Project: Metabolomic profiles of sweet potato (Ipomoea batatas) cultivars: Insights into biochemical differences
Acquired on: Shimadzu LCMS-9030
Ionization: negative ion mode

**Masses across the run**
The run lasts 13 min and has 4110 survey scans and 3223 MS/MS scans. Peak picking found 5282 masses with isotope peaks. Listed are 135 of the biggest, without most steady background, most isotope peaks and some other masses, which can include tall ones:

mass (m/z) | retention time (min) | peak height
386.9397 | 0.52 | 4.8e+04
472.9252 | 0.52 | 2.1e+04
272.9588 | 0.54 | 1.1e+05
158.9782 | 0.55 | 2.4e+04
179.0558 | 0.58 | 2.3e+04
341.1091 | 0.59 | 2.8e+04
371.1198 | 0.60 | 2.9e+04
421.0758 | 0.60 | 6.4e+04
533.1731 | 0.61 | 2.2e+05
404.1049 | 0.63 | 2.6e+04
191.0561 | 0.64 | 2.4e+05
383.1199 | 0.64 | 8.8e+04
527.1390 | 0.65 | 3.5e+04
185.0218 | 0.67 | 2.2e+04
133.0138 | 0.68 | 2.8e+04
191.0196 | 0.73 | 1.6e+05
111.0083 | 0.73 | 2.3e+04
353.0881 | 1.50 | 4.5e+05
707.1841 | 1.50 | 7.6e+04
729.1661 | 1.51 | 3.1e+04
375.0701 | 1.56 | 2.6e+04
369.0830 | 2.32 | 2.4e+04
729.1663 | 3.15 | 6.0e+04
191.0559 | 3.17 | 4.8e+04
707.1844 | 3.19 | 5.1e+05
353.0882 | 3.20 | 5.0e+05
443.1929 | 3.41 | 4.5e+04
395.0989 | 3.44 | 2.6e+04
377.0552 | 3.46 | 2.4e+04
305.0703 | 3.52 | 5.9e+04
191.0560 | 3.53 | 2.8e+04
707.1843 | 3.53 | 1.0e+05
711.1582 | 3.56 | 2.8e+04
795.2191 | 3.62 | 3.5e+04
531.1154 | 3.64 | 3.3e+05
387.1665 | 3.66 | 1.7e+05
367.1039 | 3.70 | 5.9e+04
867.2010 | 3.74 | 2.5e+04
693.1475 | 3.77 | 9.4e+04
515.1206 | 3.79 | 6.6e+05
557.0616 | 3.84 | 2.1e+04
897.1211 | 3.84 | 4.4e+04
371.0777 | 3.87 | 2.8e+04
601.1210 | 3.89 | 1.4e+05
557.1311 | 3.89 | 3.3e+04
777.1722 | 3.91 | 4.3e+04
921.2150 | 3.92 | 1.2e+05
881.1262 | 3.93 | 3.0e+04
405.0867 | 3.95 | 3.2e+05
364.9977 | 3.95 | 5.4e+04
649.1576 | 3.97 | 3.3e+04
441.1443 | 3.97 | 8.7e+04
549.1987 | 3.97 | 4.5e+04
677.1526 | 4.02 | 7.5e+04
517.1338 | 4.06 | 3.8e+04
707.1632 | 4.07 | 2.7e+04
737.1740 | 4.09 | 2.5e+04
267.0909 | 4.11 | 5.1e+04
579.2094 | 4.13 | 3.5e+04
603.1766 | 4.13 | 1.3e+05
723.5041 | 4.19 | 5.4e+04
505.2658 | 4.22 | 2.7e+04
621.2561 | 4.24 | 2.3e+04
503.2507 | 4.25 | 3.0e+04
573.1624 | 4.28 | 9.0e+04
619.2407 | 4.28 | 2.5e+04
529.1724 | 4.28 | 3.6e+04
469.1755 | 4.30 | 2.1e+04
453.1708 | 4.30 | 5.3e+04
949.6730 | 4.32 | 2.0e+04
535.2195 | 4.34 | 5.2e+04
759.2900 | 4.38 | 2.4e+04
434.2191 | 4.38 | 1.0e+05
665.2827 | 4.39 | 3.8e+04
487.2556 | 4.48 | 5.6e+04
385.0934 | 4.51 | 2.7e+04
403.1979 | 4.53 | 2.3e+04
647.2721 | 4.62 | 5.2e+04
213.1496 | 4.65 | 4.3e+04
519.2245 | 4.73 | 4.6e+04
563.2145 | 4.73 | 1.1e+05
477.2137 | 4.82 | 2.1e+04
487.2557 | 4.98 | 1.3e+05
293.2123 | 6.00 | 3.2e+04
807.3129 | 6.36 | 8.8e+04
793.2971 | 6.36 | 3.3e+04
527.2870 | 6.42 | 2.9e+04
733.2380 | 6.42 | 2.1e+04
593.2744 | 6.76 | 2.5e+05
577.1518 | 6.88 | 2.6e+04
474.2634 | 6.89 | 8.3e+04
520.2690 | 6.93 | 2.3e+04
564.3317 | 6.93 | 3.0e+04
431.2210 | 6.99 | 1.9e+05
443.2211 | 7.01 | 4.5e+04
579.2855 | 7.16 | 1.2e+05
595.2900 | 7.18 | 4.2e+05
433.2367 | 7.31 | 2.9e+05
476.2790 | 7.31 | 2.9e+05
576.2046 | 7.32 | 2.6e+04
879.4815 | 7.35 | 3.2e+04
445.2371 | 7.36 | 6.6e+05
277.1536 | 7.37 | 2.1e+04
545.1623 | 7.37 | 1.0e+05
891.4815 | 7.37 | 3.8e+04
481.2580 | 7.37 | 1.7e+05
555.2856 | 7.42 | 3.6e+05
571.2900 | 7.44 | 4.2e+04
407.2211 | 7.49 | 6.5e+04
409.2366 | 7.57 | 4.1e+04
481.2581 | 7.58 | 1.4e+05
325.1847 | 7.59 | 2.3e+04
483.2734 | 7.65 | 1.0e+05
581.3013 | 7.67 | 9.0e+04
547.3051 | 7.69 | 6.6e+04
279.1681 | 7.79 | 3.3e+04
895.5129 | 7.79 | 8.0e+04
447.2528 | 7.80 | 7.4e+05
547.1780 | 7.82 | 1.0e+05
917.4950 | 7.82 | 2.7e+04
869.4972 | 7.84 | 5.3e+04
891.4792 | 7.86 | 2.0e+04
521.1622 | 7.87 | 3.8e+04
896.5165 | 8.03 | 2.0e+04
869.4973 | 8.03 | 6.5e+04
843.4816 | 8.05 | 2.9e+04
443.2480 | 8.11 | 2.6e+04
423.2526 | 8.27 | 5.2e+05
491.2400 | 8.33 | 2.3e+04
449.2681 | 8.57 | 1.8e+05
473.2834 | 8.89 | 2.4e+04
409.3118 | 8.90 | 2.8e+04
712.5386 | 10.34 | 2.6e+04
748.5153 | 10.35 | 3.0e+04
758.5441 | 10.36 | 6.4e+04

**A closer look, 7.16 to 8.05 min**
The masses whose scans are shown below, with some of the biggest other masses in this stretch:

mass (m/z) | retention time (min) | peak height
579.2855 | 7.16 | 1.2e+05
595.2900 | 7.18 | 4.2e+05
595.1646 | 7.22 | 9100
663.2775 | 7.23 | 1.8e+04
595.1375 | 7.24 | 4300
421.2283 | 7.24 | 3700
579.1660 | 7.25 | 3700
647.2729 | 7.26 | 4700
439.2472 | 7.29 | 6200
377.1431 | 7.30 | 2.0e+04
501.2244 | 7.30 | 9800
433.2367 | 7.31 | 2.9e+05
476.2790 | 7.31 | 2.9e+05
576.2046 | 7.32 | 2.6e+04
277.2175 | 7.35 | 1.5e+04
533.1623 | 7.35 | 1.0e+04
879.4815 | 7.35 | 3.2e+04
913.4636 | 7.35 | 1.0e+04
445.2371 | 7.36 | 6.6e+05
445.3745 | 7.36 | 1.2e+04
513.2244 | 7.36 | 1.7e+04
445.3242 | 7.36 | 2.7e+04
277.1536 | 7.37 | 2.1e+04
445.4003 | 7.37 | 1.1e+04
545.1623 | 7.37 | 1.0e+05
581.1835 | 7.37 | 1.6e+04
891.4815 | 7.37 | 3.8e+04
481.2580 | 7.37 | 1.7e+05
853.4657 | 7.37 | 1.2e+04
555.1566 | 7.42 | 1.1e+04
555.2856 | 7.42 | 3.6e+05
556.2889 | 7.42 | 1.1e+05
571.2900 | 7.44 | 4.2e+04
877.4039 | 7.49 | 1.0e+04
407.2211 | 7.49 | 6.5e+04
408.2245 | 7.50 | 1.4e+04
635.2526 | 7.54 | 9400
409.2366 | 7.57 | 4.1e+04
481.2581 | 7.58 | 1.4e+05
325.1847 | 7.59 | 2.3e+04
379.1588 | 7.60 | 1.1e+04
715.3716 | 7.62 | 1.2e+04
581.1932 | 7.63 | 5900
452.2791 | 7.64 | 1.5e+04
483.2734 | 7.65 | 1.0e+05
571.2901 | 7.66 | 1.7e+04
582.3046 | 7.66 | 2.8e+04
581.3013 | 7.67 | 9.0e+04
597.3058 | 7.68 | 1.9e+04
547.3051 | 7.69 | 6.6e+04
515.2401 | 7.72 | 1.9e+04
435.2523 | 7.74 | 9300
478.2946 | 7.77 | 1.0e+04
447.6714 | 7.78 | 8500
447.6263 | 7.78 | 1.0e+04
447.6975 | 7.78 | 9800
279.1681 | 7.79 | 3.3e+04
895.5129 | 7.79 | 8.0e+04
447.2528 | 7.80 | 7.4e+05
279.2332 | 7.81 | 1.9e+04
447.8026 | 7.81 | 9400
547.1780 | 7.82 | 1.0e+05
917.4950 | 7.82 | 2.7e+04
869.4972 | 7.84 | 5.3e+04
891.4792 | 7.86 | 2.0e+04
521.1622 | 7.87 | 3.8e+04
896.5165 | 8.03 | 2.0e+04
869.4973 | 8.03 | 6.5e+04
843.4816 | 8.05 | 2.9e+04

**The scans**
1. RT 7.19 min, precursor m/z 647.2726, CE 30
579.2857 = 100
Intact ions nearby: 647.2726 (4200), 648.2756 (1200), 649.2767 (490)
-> Tentatively the lipid SQMG 18:2 (C27H48O11S, [M-H+HCOONa]-). This ion alone may not settle the call. Estimated probability 0.66.
Peaks: 579.2857 = C27H47O11S- (CHNaO2 lost)

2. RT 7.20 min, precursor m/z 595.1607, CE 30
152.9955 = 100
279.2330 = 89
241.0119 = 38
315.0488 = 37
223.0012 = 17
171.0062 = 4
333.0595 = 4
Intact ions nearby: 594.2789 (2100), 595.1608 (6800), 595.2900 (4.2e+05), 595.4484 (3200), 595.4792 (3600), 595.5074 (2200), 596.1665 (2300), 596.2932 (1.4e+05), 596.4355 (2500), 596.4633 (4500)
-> Tentative formulas, best first: C27H32O13P-, score 0.76. The first would be C27H33O13P as [M-H]-. If C27H32O13P-: fragments: 315.0488 C9H16O10P-, 241.0119 C6H10O8P-, 223.0012 C6H8O7P-, 171.0062 C3H8O6P-, 152.9955 C3H6O5P-. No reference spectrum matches. The spectrum may be mixed.

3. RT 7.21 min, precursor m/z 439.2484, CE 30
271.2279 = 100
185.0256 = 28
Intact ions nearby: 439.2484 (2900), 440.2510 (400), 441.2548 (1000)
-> Ion formula probably C20H40O8P-. This ion alone may not settle the call. Estimated probability 0.83.
Peaks: 271.2279 = C16H31O3-

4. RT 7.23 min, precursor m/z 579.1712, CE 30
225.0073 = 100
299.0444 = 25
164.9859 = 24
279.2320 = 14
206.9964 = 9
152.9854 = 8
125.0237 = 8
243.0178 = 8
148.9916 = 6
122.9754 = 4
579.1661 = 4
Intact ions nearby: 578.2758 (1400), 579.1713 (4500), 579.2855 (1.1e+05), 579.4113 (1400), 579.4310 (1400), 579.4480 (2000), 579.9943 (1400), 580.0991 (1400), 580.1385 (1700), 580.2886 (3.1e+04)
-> Tentative formulas, best first: C31H31O9S-, score 0.43. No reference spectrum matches. The spectrum may be mixed.

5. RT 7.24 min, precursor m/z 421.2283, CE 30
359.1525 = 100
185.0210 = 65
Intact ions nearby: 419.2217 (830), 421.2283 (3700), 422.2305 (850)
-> Ion formula probably C20H37O7S-. A better scan would help confirm this. Estimated probability 0.79.
Peaks: 359.1525 = C17H27O6S-

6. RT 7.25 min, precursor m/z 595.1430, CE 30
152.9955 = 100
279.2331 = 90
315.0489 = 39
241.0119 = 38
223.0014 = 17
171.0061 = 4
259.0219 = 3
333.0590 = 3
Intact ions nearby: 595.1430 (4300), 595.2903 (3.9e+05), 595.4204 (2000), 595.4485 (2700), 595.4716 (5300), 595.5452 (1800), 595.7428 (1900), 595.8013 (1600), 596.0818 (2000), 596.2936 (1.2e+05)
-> Tentative formulas, best first: C23H32O16P-, score 0.46; C24H32ClO15-, score 0.09. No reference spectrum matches. The spectrum may be mixed.

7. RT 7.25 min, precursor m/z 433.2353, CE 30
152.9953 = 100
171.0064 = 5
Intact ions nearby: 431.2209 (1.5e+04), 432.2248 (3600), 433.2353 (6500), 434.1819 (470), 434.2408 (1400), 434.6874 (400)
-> Tentatively the lipid LPA 18:2 (C21H39O7P, [M-H]-). A better scan would help confirm this. Estimated probability 0.67.
Peaks: 152.9953 = C3H6O5P- | 171.0064 = C3H8O6P-

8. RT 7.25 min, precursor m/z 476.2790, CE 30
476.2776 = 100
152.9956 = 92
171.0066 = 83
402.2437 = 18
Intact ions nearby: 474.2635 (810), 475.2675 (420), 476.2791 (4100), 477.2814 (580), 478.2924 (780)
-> Composition C23H43NO7P-; not identified further. Estimated probability 0.99. Likely class: Glycerophospholipids.
Peaks: 152.9956 = C3H6O5P- | 171.0066 = C3H8O6P- | 476.2776 = C23H43NO7P- (precursor)

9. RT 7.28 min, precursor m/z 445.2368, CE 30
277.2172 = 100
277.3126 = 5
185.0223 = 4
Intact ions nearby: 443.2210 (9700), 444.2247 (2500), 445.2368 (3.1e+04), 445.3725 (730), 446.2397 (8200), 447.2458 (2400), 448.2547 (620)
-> Composition C22H38O7P-; not identified further. Estimated probability 0.98. Likely class: Glycerophospholipids.
Peaks: 185.0223 = C4H10O6P- | 277.2172 = C18H29O2-

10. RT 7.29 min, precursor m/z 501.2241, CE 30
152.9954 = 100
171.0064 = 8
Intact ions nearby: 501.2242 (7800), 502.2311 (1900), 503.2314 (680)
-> Comes out with scan 7, and together they fit one molecule, C21H39O7P, as [M-H]- there and [M-H+HCOONa]- here. Tentatively the lipid LPA 18:2 (C21H39O7P, [M-H+HCOONa]-). This ion alone may not settle the call. Estimated probability 0.67.

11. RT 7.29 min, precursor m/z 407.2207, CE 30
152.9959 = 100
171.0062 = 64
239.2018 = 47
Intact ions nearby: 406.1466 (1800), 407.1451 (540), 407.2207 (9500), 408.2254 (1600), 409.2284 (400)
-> Likely the lipid LPA 16:1 (C19H37O7P, [M-H]-). Estimated probability 0.83.
Peaks: 152.9959 = C3H6O5P- | 171.0062 = C3H8O6P- | 239.2018 = C15H27O2-

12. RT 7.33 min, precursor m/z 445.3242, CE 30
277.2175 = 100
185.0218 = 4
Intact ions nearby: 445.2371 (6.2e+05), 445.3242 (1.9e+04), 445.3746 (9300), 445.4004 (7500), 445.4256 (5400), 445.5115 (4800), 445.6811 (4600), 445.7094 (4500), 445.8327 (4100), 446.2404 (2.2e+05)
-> Tentative formulas, best first: C28H46O2P-, score 0.10. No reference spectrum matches. The spectrum may be mixed.

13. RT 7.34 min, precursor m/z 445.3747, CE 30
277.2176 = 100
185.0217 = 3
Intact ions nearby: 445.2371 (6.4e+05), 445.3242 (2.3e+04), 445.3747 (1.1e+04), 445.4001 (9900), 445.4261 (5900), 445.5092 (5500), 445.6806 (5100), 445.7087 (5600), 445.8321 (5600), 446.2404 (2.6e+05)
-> Reads as multiply charged ion. This ion alone may not settle the call. Estimated probability 0.90. The spectrum may be mixed.

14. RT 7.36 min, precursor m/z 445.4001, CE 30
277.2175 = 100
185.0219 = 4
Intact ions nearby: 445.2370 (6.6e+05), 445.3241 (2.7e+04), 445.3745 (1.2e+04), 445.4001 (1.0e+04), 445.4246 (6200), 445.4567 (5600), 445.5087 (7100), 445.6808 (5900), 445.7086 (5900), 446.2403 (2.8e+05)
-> Reads as multiply charged ion. This ion alone may not settle the call. Estimated probability 0.90. The spectrum may be mixed.

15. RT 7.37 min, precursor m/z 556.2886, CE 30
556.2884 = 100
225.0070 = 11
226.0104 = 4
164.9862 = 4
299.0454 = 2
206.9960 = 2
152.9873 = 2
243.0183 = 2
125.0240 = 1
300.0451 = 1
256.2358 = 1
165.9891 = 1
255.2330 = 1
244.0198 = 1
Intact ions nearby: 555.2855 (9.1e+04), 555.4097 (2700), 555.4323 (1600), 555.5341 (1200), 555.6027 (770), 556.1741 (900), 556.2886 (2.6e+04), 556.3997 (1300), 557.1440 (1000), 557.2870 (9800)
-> Ion C25H47O11S-, likely [M-H]- of C25H48O11S; structure open. Estimated probability 0.92. Likely class: Glycerolipids. What was isolated is the M+1 isotope of that ion.

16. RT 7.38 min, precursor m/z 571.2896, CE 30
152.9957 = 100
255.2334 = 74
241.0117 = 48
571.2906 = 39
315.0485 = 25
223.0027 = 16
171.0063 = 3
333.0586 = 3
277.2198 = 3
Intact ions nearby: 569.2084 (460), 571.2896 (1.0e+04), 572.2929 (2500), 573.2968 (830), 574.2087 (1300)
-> [M-H]- of LPI 16:0, C25H49O12P (rule-based lipid annotation). Branching and the place of the chain on the backbone are not determined.
Peaks: 152.9957 = C3H6O5P- | 241.0117 = C6H10O8P- | 255.2334 = C16H31O2- | 315.0485 = C9H16O10P- | 571.2906 = C25H48O12P- (precursor)

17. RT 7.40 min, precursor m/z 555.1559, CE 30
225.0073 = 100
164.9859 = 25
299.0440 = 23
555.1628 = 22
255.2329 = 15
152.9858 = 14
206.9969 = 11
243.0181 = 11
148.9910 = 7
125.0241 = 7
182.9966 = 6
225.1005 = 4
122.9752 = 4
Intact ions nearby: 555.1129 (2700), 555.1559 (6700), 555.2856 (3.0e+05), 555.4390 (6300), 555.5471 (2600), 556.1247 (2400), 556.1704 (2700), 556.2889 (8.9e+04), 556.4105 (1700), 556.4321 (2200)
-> By mass alone: 125.0241 C6H5O3-. Tentative formulas, best first: C25H31O12S-, score 0.12. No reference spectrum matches. The spectrum may be mixed.

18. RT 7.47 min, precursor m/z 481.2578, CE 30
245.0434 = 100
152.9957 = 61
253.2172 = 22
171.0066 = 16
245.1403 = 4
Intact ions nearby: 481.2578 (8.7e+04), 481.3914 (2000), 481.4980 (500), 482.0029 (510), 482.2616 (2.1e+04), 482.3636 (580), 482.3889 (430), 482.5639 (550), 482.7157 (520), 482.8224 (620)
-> lysophosphatidylglycerol; LPG 16:1; C22H43O9P; [M-H]-.
Peaks: 152.9957 = C3H6O5P- | 171.0066 = C3H8O6P- | 245.0434 = C6H14O8P- | 253.2172 = C16H29O2-

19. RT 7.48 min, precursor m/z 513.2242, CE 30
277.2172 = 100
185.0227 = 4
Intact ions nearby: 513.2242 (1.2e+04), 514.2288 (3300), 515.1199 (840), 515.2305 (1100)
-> This mass peaks at the same time as that of scan 9, and together they fit one molecule, C22H39O7P, as [M-H]- there and [M-H+HCOONa]- here. The ion is then C23H39NaO9P-.
Peaks: 277.2172 = C18H29O2-

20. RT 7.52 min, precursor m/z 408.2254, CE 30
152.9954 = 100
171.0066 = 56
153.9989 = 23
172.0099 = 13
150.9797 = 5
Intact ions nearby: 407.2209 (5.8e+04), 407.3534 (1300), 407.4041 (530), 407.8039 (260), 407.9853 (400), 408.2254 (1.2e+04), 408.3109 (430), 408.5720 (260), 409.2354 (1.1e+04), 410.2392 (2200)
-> Likely the lipid LPA 16:1 (C19H37O7P, [M-H]-). What was isolated is the M+1 isotope of that ion. Estimated probability 0.78.

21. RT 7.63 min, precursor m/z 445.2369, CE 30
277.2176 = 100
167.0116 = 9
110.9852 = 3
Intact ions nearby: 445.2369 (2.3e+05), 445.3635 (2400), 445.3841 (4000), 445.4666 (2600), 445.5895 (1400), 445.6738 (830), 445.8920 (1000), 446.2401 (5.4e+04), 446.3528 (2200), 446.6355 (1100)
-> Comes out with scan 19, and the two masses fit one molecule, C22H39O7P, as [M-H+HCOONa]- there and [M-H]- here. The ion is then C22H38O7P-.
Peaks: 167.0116 = C4H8O5P- | 277.2176 = C18H29O2-
Chance of each structure for C22H39O7P [M-H]-: CCC=CCC=CCC=CCCCCCCCC(=O)OCC(O)COP(=O)(O)OC (in silico), p=0.13 | CCC=CCC=CCC=CCCCCCCCC(=O)OC(CO)COP(=O)(O)OC (in silico), p=0.04 | something else, p=0.83

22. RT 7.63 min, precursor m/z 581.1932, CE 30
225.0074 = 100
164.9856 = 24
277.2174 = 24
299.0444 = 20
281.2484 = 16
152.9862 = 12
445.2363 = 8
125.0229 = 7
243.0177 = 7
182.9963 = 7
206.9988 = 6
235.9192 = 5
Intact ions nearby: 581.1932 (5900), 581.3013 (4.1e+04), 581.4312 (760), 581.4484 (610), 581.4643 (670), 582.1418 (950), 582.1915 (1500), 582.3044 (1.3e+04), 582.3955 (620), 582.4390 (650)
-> Tentative formulas, best first: C25H33N4O10S-, score 0.10. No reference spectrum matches. The spectrum may be mixed.

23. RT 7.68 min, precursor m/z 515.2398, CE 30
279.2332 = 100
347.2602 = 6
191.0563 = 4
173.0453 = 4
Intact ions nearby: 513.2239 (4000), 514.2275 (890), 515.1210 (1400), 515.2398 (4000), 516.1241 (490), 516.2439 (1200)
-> Ion C23H41NaO9P-, likely [M-H+HCOONa]- of C22H41O7P; structure open. Estimated probability 0.90. Likely class: Glycerophospholipids. This ion alone may not settle the call.
Peaks: 173.0453 = C7H9O5- | 191.0563 = C7H11O6- | 279.2332 = C18H31O2-

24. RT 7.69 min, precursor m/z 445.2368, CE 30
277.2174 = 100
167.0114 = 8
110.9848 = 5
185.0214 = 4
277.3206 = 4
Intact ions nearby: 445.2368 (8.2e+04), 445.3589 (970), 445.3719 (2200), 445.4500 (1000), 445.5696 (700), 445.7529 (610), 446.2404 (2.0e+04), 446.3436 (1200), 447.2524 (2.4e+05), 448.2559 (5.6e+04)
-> This mass peaks at the same time as that of scan 19, and the two masses fit one molecule, C22H39O7P, as [M-H+HCOONa]- there and [M-H]- here. That would make the ion C22H38O7P-.
Peaks: 110.9848 = CH4O4P- | 167.0114 = C4H8O5P- | 185.0214 = C4H10O6P- | 277.2174 = C18H29O2-
Chance of each structure for C22H39O7P [M-H]-: CCC=CCC=CCC=CCCCCCCCC(=O)OCC(O)COP(=O)(O)OC (in silico), p=0.13 | CCC=CCC=CCC=CCCCCCCCC(=O)OC(CO)COP(=O)(O)OC (in silico), p=0.04 | something else, p=0.83

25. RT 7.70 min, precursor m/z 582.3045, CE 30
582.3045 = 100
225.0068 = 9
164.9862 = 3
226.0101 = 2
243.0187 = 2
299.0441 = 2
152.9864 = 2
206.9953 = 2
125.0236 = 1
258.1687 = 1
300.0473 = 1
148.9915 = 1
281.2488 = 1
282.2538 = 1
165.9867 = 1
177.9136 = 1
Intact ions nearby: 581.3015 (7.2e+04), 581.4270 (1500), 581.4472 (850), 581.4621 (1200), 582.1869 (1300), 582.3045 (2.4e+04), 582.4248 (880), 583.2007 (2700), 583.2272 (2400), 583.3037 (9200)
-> Tentatively the lipid SQMG 18:1 (C27H50O11S, [M-H]-). What was isolated is the M+1 isotope of that ion. Estimated probability 0.53.

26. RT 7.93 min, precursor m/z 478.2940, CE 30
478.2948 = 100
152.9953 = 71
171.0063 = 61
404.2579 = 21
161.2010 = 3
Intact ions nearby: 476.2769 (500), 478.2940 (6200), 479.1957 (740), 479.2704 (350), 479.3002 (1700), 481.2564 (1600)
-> Composition C23H45NO7P-; not identified further. Estimated probability 0.98. Likely class: Glycerophospholipids.
Peaks: 152.9953 = C3H6O5P- | 171.0063 = C3H8O6P- | 404.2579 = C20H39NO5P- (C3H6O2 lost) | 478.2948 = C23H45NO7P- (precursor)

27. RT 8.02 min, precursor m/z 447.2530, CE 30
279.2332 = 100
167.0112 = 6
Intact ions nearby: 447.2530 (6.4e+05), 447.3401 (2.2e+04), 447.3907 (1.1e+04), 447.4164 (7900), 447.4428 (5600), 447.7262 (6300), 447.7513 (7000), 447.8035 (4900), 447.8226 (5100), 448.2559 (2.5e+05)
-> This mass peaks at the same time as that of scan 23, and together they fit one molecule, C22H41O7P, as [M-H+HCOONa]- there and [M-H]- here. Tentatively CCCCCC=CCC=CCCCCCCCC(=O)OCC(O)COP(=O)(O)OC or a related isomer (C22H41O7P, [M-H]-). Estimated probability 0.56. Likely class: Glycerophospholipids.
Peaks: 167.0112 = C4H8O5P- | 279.2332 = C18H31O2-

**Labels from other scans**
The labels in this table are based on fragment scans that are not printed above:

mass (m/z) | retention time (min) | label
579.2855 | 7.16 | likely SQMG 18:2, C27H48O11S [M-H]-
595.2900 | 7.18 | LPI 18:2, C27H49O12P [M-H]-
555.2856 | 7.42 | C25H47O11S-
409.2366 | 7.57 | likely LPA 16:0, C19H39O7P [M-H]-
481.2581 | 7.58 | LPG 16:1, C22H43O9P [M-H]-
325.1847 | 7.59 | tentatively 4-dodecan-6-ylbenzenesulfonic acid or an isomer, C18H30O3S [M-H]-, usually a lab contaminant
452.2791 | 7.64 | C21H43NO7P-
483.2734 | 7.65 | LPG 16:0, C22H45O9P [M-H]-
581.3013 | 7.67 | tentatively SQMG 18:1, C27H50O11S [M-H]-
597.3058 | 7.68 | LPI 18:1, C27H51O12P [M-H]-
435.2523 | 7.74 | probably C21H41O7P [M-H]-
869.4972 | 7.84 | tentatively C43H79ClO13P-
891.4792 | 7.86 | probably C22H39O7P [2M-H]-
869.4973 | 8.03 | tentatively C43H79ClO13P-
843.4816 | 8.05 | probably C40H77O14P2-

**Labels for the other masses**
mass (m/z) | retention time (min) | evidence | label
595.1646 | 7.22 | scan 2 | unknown
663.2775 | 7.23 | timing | probably [M-H+HCOONa]- of the molecule that gives 595.2900 (LPI 18:2)
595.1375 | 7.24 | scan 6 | unknown
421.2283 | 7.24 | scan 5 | tentatively C20H37O7S-
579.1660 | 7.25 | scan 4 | unknown
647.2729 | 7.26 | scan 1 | tentatively SQMG 18:2, C27H48O11S [M-H+HCOONa]-
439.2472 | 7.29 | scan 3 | tentatively C20H40O8P-
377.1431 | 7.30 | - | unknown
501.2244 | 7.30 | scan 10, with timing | probably [M-H+HCOONa]- of the molecule that gives 433.2367 (tentatively LPA 18:2)
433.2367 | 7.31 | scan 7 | tentatively LPA 18:2, C21H39O7P [M-H]-
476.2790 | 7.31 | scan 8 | C23H43NO7P-
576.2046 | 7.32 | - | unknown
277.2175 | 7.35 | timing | probably an in-source fragment of the molecule that gives 445.2371 (C22H39O7P)
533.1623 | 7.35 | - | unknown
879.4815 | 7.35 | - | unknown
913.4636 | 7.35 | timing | probably [2M+Na-2H]- of the molecule that gives 445.2371 (C22H39O7P)
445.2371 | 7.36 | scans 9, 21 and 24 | probably C22H39O7P [M-H]-
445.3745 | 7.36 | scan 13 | probably a multiply charged ion
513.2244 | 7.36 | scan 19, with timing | probably [M-H+HCOONa]- of the molecule that gives 445.2371 (C22H39O7P)
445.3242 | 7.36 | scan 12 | unknown
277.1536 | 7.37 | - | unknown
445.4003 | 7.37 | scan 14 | probably a multiply charged ion
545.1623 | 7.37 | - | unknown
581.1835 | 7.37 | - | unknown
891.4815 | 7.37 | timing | probably [2M-H]- of the molecule that gives 445.2371 (C22H39O7P)
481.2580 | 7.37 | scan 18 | LPG 16:1, C22H43O9P [M-H]-
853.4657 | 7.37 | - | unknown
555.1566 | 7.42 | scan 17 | unknown
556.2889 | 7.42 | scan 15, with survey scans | probably an isotope peak of 555.2856
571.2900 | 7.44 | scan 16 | LPI 16:0, C25H49O12P [M-H]-
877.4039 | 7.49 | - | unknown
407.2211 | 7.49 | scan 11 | likely LPA 16:1, C19H37O7P [M-H]-
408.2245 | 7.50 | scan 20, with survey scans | probably an isotope peak of 407.2211
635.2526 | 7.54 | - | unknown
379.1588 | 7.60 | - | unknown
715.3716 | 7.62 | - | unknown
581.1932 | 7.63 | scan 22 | unknown
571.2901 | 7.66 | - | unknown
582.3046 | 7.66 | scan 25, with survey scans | probably an isotope peak of 581.3013
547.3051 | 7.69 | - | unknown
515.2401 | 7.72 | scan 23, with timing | probably [M-H+HCOONa]- of the molecule that gives 447.2528 (tentatively CCCCCC=CCC=CCCCCCCCC(=O)OCC(O)COP(=O)(O)OC or an isomer)
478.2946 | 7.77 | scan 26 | C23H45NO7P-
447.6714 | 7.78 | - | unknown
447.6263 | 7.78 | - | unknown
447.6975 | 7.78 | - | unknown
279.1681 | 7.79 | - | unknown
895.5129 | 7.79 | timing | probably [2M-H]- of the molecule that gives 447.2528 (tentatively CCCCCC=CCC=CCCCCCCCC(=O)OCC(O)COP(=O)(O)OC or an isomer)
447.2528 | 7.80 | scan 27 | tentatively CCCCCC=CCC=CCCCCCCCC(=O)OCC(O)COP(=O)(O)OC or an isomer, C22H41O7P [M-H]-
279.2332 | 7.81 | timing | probably an in-source fragment of the molecule that gives 447.2528 (tentatively CCCCCC=CCC=CCCCCCCCC(=O)OCC(O)COP(=O)(O)OC or an isomer)
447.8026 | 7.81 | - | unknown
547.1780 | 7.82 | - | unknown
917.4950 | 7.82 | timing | probably [2M+Na-2H]- of the molecule that gives 447.2528 (tentatively CCCCCC=CCC=CCCCCCCCC(=O)OCC(O)COP(=O)(O)OC or an isomer)
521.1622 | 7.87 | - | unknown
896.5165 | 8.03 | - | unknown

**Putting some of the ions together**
- At 7.18 min, 2 masses probably come from one molecule, LPI 18:2 (C27H49O12P): 595.2900 [M-H]- and 663.2775 [M-H+HCOONa]-.
- At 7.31 min, 2 masses probably come from one molecule, tentatively LPA 18:2 (C21H39O7P): 433.2367 [M-H]- and 501.2244 [M-H+HCOONa]-.
- At 7.36 min, 5 masses probably come from one molecule, C22H39O7P: 445.2371 [M-H]-, 513.2244 [M-H+HCOONa]-, 891.4815 [2M-H]-, 913.4636 [2M+Na-2H]- and 277.2175 fragment.
- At 7.80 min, 5 masses probably come from one molecule, tentatively CCCCCC=CCC=CCCCCCCCC(=O)OCC(O)COP(=O)(O)OC or an isomer (C22H41O7P): 447.2528 [M-H]-, 515.2401 [M-H+HCOONa]-, 895.5129 [2M-H]-, 917.4950 [2M+Na-2H]- and 279.2332 fragment.